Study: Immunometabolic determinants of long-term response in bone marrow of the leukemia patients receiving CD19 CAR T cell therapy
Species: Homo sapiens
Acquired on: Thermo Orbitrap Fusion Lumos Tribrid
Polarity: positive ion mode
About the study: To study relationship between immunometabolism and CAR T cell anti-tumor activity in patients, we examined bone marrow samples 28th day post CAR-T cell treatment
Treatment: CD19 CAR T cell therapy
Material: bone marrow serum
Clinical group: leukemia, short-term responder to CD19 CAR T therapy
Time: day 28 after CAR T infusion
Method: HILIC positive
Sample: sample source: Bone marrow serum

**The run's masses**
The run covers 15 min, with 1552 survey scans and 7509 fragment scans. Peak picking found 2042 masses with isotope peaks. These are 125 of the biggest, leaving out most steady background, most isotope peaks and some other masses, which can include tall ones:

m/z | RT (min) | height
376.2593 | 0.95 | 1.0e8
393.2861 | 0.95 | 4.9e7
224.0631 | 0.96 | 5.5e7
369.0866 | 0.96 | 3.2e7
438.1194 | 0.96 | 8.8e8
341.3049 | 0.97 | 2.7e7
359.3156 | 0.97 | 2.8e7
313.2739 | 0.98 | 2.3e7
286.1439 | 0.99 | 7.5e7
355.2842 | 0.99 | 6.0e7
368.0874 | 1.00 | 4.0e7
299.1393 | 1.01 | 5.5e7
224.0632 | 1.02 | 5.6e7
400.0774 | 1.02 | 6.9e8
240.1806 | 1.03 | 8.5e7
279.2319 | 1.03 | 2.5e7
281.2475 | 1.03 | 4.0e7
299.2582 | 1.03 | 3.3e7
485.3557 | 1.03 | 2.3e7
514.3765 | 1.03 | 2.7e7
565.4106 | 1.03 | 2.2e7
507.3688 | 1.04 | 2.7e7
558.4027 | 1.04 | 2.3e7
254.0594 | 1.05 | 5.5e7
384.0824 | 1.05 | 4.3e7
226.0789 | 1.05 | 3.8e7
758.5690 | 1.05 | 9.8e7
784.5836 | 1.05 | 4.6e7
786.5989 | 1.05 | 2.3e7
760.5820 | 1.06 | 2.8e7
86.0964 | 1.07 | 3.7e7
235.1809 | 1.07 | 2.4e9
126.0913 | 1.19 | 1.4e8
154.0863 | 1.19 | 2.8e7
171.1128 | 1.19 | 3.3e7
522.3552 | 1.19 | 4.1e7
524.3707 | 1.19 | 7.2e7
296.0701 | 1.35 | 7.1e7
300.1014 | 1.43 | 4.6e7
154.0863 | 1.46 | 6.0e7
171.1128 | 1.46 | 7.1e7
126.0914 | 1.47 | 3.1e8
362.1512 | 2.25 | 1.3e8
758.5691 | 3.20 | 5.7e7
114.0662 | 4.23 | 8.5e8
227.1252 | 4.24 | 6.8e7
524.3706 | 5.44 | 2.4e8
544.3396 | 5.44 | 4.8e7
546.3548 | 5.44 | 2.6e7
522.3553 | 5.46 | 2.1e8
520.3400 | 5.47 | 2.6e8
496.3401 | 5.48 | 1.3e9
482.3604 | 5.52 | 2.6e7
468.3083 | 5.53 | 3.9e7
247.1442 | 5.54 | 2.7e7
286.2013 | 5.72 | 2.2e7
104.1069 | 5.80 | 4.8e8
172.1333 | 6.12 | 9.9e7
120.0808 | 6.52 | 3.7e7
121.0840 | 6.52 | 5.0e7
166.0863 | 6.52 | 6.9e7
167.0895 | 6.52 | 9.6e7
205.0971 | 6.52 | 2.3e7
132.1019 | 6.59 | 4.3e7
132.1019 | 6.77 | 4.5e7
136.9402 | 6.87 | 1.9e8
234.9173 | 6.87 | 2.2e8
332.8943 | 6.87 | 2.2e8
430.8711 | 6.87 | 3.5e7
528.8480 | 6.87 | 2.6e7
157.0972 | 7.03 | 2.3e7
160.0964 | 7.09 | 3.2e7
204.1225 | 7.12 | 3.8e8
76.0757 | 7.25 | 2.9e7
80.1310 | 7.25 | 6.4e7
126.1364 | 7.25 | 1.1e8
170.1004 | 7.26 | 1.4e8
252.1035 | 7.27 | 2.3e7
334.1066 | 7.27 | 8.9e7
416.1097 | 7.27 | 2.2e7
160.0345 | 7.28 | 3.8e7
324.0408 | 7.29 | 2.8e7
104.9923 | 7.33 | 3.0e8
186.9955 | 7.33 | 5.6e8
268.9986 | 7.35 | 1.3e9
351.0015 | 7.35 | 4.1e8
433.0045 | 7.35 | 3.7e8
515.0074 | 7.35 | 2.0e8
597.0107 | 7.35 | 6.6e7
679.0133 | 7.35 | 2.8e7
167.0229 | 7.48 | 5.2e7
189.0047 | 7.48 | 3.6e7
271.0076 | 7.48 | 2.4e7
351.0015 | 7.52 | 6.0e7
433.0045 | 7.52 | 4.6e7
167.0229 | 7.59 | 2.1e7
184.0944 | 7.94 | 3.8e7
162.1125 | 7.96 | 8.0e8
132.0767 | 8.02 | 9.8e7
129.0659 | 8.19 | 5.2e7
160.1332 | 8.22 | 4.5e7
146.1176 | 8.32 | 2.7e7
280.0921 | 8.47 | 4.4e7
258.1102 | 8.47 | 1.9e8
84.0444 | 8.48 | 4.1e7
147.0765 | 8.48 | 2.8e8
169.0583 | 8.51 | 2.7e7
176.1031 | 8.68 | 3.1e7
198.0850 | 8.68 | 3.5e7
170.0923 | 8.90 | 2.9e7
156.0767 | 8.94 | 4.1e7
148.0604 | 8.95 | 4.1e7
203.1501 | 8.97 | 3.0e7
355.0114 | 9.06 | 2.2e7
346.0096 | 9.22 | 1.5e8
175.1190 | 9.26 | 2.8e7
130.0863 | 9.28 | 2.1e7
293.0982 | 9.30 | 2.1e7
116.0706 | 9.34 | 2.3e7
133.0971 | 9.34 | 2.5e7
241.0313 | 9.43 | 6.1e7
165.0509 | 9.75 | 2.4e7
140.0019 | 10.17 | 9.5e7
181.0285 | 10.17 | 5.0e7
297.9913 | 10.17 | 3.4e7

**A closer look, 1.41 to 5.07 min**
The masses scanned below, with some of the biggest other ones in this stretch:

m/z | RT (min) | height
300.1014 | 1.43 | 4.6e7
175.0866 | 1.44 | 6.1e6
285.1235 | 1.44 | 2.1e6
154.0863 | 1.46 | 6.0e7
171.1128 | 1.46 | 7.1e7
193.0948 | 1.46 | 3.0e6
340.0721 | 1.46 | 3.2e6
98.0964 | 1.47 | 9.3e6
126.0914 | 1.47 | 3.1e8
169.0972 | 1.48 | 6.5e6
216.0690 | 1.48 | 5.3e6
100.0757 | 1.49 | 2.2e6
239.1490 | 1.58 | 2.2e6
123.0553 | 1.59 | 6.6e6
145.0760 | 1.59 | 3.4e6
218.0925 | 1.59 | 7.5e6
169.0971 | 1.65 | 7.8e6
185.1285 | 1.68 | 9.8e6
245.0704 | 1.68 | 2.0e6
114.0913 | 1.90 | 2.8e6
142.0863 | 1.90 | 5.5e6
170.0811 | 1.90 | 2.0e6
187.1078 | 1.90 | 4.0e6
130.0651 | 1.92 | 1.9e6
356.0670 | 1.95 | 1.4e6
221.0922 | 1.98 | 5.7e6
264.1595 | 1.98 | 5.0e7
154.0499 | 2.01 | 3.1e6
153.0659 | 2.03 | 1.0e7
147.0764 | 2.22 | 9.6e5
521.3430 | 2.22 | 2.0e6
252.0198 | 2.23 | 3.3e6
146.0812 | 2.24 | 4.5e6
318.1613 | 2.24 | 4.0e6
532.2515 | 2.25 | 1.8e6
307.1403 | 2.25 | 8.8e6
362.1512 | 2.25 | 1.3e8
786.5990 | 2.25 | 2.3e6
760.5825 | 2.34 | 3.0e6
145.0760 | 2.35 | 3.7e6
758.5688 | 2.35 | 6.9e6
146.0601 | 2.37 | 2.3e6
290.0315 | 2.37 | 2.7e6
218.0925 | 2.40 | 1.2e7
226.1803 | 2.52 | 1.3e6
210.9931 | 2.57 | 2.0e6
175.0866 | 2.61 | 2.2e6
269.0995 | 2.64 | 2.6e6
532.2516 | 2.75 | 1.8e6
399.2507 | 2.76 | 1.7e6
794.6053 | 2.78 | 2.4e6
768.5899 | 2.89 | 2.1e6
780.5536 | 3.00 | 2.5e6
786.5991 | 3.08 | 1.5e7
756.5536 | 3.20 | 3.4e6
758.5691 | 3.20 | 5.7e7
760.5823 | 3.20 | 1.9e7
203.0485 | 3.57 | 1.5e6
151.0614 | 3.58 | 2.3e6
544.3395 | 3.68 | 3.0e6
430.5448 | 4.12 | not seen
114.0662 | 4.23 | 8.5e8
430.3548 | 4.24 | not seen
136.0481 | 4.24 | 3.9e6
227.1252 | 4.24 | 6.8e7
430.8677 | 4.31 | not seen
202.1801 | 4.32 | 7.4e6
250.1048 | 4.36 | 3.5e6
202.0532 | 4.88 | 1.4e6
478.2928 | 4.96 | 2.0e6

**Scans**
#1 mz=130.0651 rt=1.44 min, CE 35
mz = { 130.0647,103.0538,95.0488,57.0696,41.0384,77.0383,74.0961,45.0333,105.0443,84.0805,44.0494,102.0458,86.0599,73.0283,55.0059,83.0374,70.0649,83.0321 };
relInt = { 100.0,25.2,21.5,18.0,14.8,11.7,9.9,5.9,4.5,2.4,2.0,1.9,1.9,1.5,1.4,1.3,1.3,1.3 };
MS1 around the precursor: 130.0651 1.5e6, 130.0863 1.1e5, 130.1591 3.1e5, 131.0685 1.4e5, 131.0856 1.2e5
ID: Losses from the precursor: HCN to 103.0538. Peaks explained: 103.0538 C8H7+, 41.0384 C3H5+. Ion formula C9H8N+; adduct and structure open.

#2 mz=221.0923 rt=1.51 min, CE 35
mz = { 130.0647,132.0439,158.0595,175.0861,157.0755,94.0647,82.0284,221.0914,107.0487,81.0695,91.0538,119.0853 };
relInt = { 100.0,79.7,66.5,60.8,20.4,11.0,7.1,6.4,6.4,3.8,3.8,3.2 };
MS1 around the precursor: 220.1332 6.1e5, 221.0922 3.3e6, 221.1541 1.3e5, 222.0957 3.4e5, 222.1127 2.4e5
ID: Fragment formulas: 132.0439 C8H6NO+, 130.0647 C9H8N+. Ion C11H13N2O3+, likely [M+H]+ of C11H12N2O3; structure open. Estimated probability 0.99.
Ranked candidates for C11H12N2O3 [M+H]+:
- Oxindolylalanine, NC(CC1C(=O)Nc2ccccc21)C(=O)O (47%)
- O=C(O)C1CC2c3ccccc3NOC2N1 (7%)
- O=C(O)C1CC2(O)c3ccccc3NC2N1 (4%)
- O=C(O)C1NC2Nc3ccccc3C2C1O (4%)
- other (38%)

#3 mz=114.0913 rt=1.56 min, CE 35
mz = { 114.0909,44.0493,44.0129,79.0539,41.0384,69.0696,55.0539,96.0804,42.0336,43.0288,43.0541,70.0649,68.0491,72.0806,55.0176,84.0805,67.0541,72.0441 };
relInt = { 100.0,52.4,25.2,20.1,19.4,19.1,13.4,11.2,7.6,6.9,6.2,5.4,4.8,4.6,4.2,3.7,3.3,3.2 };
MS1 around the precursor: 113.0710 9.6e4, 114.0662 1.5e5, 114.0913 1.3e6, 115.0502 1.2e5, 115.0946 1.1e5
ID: Fragment formulas: 79.0539 C6H7+, 44.0493 C2H6N+, 44.0129 CH2NO+. Ion formula C6H12NO+; adduct and structure open. Estimated probability 1.00. Class: Lactams.

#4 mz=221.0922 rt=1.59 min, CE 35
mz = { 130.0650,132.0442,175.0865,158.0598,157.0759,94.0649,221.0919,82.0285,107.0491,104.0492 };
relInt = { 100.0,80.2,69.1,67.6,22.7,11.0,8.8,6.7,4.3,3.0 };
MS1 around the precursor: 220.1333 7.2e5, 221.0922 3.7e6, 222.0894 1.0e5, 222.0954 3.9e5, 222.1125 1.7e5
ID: Assigned product ions: 132.0442 C8H6NO+, 130.0650 C9H8N+. Ion C11H13N2O3+, likely [M+H]+ of C11H12N2O3; structure open. Estimated probability 0.99.
Ranked candidates for C11H12N2O3 [M+H]+:
- Oxindolylalanine, NC(CC1C(=O)Nc2ccccc21)C(=O)O (47%)
- O=C(O)C1CC2c3ccccc3NOC2N1 (7%)
- O=C(O)C1CC2(O)c3ccccc3NC2N1 (4%)
- O=C(O)C1NC2Nc3ccccc3C2C1O (4%)
- other (38%)

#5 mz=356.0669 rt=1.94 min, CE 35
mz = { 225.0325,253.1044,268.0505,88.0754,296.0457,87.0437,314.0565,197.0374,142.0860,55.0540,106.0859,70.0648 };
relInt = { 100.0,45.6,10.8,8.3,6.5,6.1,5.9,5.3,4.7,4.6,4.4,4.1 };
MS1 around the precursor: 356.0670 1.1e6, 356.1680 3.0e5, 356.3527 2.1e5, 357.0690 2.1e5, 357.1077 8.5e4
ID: Low-mass fragments fit 88.0754 C4H10NO+, 87.0437 C4H7O2+. Formula: undetermined. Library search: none.

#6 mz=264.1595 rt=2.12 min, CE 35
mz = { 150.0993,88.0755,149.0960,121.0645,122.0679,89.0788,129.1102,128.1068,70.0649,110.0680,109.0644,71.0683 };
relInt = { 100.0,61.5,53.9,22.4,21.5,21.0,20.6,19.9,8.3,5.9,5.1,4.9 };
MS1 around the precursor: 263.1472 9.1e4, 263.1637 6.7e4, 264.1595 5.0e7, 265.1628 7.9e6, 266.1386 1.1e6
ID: Ion C15H22NO3+, likely [M+H]+ of C15H21NO3; structure open. Some main peaks are unassigned, so the spectrum may be mixed.

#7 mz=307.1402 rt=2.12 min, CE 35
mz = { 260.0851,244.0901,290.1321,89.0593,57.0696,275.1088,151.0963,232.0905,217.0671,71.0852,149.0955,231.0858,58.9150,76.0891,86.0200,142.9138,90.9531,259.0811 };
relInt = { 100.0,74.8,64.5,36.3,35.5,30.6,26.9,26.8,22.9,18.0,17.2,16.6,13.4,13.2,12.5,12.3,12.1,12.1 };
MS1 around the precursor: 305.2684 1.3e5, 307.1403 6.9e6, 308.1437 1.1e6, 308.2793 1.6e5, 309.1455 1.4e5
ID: Ion formula C14H19N4O4+; adduct and structure open. This scan alone may not settle the call. Some main peaks are unassigned, so the spectrum may be mixed.

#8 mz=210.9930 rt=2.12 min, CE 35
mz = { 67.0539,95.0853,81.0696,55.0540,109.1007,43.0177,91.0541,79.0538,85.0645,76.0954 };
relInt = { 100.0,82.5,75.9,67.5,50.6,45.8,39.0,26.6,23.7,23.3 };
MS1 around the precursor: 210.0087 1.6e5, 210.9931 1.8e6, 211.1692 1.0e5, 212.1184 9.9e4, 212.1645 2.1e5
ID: Formula: undetermined. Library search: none.

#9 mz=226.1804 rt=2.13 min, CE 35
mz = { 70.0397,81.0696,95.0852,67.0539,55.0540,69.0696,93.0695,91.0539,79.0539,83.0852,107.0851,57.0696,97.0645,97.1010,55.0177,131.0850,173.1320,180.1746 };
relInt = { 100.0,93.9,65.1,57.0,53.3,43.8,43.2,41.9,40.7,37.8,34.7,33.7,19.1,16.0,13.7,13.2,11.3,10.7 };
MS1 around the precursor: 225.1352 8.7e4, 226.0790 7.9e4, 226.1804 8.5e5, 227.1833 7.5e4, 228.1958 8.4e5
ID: Losses from the precursor: CH2O2 to 180.1746. Ion formula C13H24NO2+; adduct and structure open. Estimated probability 1.00.

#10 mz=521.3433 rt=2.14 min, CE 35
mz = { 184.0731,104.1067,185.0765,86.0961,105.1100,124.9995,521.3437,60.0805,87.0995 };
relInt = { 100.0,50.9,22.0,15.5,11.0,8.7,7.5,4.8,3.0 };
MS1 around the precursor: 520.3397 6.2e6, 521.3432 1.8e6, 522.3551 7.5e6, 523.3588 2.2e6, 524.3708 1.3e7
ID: A weak lead: LPC 18:2, C26H50NO7P, [M+H]+. The selected precursor is its M+1 isotope peak. Estimated probability 0.54.

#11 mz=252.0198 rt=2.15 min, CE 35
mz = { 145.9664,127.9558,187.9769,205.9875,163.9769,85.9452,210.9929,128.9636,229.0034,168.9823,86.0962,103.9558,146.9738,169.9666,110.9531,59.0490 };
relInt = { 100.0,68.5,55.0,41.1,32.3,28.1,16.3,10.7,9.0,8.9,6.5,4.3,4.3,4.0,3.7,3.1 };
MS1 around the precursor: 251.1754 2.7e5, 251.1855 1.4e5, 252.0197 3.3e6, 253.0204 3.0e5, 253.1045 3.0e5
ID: Reads as inorganic or metal-containing ion. Estimated probability 0.80.

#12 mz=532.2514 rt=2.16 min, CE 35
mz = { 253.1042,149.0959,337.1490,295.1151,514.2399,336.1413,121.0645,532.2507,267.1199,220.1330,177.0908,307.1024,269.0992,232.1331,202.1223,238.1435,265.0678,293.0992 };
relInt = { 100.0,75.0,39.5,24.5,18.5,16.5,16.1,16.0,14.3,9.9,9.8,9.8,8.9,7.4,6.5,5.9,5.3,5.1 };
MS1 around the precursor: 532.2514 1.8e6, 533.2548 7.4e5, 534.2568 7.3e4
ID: Losses from the precursor: H2O to 514.2399. Tentative formulas, best first: C26H39NNaO9+, score 0.79. Top candidate: [M+Na]+ of C26H39NO9. If C26H39NNaO9+: fragment formulas: 337.1490 C14H25O9+, 295.1151 C13H20NaO6+, 253.1042 C11H18NaO5+, 149.0959 C10H13O+. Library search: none.

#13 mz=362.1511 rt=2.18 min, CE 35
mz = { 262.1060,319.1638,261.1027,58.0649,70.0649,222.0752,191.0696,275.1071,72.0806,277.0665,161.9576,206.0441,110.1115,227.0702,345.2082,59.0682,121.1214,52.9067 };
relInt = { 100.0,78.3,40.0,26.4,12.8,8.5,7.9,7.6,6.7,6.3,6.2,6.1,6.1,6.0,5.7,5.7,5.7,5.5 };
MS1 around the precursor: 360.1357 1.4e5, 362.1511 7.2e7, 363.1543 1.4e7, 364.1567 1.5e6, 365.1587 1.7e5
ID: Assigned product ions: 262.1060 C14H16NO4+, 261.1027 C14H14FN2O2+, 58.0649 C3H8N+. Tentatively Levofloxacin, CC1COc2c(N3CCN(C)CC3)c(F)cc3c(=O)c(C(=O)O)cn1c23 (C18H20FN3O4, [M+H]+). Estimated probability 0.55. Class: Quinolines and derivatives.
Ranked candidates for C18H20FN3O4 [M+H]+:
- Levofloxacin, CC1COc2c(N3CCN(C)CC3)c(F)cc3c(=O)c(C(=O)O)cn1c23 (55%)
- CC1COc2c(N3CCN(C)CC3)c(F)cn3c(=O)c(C(=O)O)cc1c23 (3%)
- other (42%)

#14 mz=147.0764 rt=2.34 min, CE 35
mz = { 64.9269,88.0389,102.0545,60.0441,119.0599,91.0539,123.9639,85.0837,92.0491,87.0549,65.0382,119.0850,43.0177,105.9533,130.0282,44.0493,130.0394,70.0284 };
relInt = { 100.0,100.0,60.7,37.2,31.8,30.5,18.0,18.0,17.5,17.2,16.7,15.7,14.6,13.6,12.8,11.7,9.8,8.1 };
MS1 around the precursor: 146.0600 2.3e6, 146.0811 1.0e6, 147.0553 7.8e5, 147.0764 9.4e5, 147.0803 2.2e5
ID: Losses from the precursor: CH3NO to 102.0545. Assigned product ions: 102.0545 C4H8NO2+, 88.0389 C3H6NO2+, 60.0441 C2H6NO+. Ion C5H11N2O3+, likely [M+H]+ of C5H10N2O3; structure open. The spectrum may be mixed.

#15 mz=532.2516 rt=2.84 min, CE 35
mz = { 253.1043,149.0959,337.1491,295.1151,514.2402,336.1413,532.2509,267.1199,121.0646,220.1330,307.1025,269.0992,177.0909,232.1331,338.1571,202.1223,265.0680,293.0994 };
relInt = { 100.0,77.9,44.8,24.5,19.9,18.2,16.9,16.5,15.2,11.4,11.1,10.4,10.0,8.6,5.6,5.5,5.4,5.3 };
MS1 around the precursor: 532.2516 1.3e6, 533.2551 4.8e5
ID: Losses from the precursor: H2O to 514.2402. Tentative formulas, best first: C26H39NNaO9+, score 0.80. Top candidate: [M+Na]+ of C26H39NO9. If C26H39NNaO9+: fragments: 253.1043 C11H18NaO5+, 149.0959 C10H13O+. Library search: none.

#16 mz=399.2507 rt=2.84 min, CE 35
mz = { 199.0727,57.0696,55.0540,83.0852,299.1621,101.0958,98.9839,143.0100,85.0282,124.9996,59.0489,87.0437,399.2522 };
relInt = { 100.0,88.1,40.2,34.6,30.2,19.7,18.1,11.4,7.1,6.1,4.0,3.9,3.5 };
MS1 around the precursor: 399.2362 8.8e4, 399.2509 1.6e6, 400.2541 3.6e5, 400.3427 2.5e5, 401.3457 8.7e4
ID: Assigned product ions: 199.0727 C6H16O5P+, 83.0852 C6H11+, 57.0696 C4H9+, 55.0540 C4H7+. Tentatively Tri(butoxyethyl)phosphate, CCCCOCCOP(=O)(OCCOCCCC)OCCOCCCC (C18H39O7P, [M+H]+). Estimated probability 0.54. Class: Organic phosphoric acids and derivatives.
Ranked candidates for C18H39O7P [M+H]+:
- Tri(butoxyethyl)phosphate, CCCCOCCOP(=O)(OCCOCCCC)OCCOCCCC (54%)
- other (46%)

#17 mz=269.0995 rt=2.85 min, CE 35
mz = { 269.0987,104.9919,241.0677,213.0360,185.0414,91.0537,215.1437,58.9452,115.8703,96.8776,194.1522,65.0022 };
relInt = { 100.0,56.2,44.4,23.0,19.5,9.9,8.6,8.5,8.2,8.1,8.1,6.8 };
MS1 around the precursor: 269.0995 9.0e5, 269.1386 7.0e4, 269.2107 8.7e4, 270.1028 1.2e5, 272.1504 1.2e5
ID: Losses from the precursor: C2H4 to 241.0677, C4H8 to 213.0360. Fragments: 241.0677 C15H13OS+, 213.0360 C13H9OS+, 185.0414 C12H9S+. Best ion formula, uncertain: C17H17OS+. Estimated probability 0.82.

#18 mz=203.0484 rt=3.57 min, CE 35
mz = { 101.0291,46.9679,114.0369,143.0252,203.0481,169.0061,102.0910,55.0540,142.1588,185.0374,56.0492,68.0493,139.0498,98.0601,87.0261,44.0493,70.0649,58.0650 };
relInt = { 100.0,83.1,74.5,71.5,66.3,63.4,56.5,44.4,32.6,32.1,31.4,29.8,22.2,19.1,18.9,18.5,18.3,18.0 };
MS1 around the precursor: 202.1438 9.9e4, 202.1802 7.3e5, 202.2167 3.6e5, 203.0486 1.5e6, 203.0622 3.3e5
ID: Losses from the precursor: H2O to 185.0374. Assigned ions: 169.0061 C6H5N2O2S+, 114.0369 C5H8NS+. Ion C7H11N2O3S+, likely [M+H]+ of C7H10N2O3S; structure open. Estimated probability 0.76.

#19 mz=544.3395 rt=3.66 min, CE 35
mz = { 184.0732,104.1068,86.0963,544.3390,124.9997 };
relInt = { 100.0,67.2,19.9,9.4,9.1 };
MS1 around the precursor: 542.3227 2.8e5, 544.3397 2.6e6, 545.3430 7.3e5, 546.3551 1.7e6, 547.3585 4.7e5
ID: Fragments: 184.0732 C5H15NO4P+, 104.1068 C5H14NO+, 86.0963 C5H12N+. A weak lead: LPC 20:4, C28H50NO7P, [M+H]+. Estimated probability 0.54.

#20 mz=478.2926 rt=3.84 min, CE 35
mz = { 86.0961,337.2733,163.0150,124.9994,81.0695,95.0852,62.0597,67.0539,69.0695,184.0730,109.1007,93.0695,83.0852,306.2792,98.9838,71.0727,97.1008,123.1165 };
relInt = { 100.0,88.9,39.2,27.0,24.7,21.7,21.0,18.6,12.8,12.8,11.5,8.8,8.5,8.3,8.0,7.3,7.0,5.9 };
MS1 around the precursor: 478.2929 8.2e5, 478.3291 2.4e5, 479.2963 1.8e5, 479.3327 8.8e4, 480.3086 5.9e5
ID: Losses from the precursor: C2H8NO4P to 337.2733. Best ion formula, uncertain: C23H45NO7P+. Estimated probability 0.77. Class: Glycerophospholipids.

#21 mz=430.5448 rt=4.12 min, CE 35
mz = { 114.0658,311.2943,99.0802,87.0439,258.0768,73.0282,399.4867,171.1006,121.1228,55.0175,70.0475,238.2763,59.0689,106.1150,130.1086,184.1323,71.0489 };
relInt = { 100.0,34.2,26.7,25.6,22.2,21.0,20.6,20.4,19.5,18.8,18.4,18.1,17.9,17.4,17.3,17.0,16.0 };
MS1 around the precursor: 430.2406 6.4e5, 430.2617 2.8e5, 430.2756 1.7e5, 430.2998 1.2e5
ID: Low-mass fragments fit 171.1006 C9H15O3+, 114.0658 C4H8N3O+, 99.0802 C6H11O+, 87.0439 C4H7O2+, 73.0282 C3H5O2+. Formula: undetermined. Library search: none.

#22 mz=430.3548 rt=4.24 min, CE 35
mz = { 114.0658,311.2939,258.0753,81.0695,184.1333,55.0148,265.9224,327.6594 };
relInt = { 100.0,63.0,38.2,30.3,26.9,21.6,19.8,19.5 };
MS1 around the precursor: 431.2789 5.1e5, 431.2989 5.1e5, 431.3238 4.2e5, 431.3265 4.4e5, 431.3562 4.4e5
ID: Low-mass fragments fit 114.0658 C4H8N3O+, 81.0695 C6H9+. Formula: undetermined. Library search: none.

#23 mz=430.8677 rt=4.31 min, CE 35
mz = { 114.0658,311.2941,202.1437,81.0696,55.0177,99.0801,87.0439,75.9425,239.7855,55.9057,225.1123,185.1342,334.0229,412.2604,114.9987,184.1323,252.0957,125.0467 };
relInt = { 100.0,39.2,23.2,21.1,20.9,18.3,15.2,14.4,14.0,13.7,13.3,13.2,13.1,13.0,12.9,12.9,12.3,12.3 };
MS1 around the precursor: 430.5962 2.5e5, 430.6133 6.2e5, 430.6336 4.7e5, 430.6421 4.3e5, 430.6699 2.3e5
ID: Low-mass fragments fit 114.0658 C4H8N3O+, 99.0801 C6H11O+, 87.0439 C4H7O2+, 81.0696 C6H9+, 55.0177 C3H3O+. Formula: undetermined. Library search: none.

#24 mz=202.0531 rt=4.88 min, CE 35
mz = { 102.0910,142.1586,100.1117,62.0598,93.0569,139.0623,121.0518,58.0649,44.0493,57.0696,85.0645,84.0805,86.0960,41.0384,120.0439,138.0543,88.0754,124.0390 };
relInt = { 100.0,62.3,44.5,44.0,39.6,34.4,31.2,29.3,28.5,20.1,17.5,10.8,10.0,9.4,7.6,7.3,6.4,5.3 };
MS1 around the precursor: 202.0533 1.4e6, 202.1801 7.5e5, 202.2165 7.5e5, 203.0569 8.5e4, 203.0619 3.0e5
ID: Low-mass fragments fit 85.0645 C5H9O+, 62.0598 C2H8NO+, 58.0649 C3H8N+, 57.0696 C4H9+, 44.0493 C2H6N+. Formula: undetermined. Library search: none. The spectrum may be mixed.

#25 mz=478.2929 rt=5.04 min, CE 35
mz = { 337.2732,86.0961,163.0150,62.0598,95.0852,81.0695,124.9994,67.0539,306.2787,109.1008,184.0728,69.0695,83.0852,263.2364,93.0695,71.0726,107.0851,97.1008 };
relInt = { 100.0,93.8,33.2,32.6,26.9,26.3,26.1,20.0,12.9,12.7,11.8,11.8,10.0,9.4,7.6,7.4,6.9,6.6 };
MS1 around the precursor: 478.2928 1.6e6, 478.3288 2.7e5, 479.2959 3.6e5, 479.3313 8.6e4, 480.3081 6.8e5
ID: Losses from the precursor: C2H8NO4P to 337.2732. Fragment formulas: 337.2732 C21H37O3+, 163.0150 C5H8O4P+, 86.0961 C5H12N+. Best ion formula, uncertain: C23H45NO7P+. Estimated probability 0.77. Class: Glycerophospholipids.

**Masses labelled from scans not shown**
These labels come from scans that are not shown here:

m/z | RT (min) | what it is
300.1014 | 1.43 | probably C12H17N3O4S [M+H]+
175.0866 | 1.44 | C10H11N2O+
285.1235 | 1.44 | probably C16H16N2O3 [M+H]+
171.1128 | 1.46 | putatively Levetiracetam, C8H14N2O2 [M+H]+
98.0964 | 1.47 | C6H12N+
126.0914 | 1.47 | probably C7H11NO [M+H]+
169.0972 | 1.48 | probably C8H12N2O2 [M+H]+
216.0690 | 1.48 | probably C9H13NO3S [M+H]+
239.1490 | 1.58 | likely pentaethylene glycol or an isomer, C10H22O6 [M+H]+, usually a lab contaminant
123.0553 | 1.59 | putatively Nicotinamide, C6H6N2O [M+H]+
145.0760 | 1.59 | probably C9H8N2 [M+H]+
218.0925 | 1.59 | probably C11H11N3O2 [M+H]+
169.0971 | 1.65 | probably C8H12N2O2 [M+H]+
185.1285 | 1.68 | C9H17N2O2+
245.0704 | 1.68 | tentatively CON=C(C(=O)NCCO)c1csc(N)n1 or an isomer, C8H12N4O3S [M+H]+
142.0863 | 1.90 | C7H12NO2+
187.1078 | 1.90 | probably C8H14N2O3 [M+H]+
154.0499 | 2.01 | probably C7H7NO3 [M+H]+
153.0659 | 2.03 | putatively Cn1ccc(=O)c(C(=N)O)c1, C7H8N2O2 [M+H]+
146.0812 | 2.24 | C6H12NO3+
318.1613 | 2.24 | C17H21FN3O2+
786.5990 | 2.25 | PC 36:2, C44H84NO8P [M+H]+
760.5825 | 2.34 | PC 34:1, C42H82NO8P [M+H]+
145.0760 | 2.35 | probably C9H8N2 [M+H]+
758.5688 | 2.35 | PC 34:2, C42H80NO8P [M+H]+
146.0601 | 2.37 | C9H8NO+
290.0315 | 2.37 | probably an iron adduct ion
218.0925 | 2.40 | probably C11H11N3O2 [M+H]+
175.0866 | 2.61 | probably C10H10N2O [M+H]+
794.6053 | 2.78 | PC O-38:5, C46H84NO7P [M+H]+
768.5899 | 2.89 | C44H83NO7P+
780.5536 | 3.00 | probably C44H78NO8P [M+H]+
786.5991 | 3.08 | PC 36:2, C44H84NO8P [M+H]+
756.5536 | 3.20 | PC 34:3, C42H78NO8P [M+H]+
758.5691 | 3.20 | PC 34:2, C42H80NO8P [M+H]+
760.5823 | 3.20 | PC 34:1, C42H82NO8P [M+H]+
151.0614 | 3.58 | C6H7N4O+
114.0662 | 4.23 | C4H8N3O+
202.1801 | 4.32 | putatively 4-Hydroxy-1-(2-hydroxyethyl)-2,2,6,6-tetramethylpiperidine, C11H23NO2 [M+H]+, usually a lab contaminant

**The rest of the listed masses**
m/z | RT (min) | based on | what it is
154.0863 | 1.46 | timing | probably [M+H-NH3]+ of the molecule that gives 171.1128 (putatively Levetiracetam)
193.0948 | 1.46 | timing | probably [M+Na]+ of the molecule that gives 171.1128 (putatively Levetiracetam)
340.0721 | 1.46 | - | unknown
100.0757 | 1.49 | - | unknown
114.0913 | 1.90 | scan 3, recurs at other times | C6H12NO+ (perhaps background, or a peak's tail)
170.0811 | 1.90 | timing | probably [M+H-NH3]+ of the molecule that gives 187.1078 (C8H14N2O3)
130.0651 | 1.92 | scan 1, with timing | C9H8N+, probably an in-source fragment of the molecule that gives 221.0922 (C11H12N2O3)
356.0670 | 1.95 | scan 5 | unknown
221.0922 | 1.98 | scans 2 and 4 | probably C11H12N2O3 [M+H]+
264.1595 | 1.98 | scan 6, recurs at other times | probably C15H21NO3 [M+H]+ (the spectrum may be mixed) (perhaps background, or a peak's tail)
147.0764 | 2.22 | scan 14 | probably C5H10N2O3 [M+H]+ (the spectrum may be mixed)
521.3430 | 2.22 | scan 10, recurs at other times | perhaps an isotope peak of C26H51NO7P+ (perhaps background, or a peak's tail)
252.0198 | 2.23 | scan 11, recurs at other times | probably an inorganic or metal-containing ion (perhaps background, or a peak's tail)
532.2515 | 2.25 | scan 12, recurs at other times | unknown (perhaps background, or a peak's tail)
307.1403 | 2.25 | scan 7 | probably C14H19N4O4+ (the spectrum may be mixed)
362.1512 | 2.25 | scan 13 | tentatively Levofloxacin, C18H20FN3O4 [M+H]+
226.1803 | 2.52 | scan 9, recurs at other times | C13H24NO2+ (perhaps background, or a peak's tail)
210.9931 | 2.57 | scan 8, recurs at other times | unknown (perhaps background, or a peak's tail)
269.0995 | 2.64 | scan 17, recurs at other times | tentatively C17H17OS+ (perhaps background, or a peak's tail)
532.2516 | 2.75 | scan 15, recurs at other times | unknown (perhaps background, or a peak's tail)
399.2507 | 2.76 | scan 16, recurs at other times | tentatively Tri(butoxyethyl)phosphate, C18H39O7P [M+H]+, usually a lab contaminant (perhaps background, or a peak's tail)
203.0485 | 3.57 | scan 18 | probably C7H10N2O3S [M+H]+
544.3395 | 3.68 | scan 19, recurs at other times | tentatively LPC 20:4, C28H50NO7P [M+H]+ (perhaps background, or a peak's tail)
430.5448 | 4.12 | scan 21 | unknown
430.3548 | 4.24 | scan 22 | unknown
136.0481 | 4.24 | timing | probably [M+Na]+ of the molecule that gives 114.0662 (C4H7N3O)
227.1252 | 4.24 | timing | probably [2M+H]+ of the molecule that gives 114.0662 (C4H7N3O)
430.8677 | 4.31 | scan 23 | unknown
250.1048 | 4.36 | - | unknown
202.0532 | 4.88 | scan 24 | unknown
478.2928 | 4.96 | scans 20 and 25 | tentatively C23H45NO7P+

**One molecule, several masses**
- At 1.46 min, 3 masses probably come from one molecule, putatively Levetiracetam (C8H14N2O2): 171.1128 [M+H]+, 193.0948 [M+Na]+ and 154.0863 [M+H-NH3]+.
- At 1.90 min, 2 masses probably come from one molecule, C8H14N2O3: 187.1078 [M+H]+ and 170.0811 [M+H-NH3]+.
- At 1.98 min, 2 masses probably come from one molecule, C11H12N2O3: 221.0922 [M+H]+ and 130.0651 fragment.
- At 4.23 min, 3 masses probably come from one molecule, C4H7N3O: 114.0662 [M+H]+, 136.0481 [M+Na]+ and 227.1252 [2M+H]+.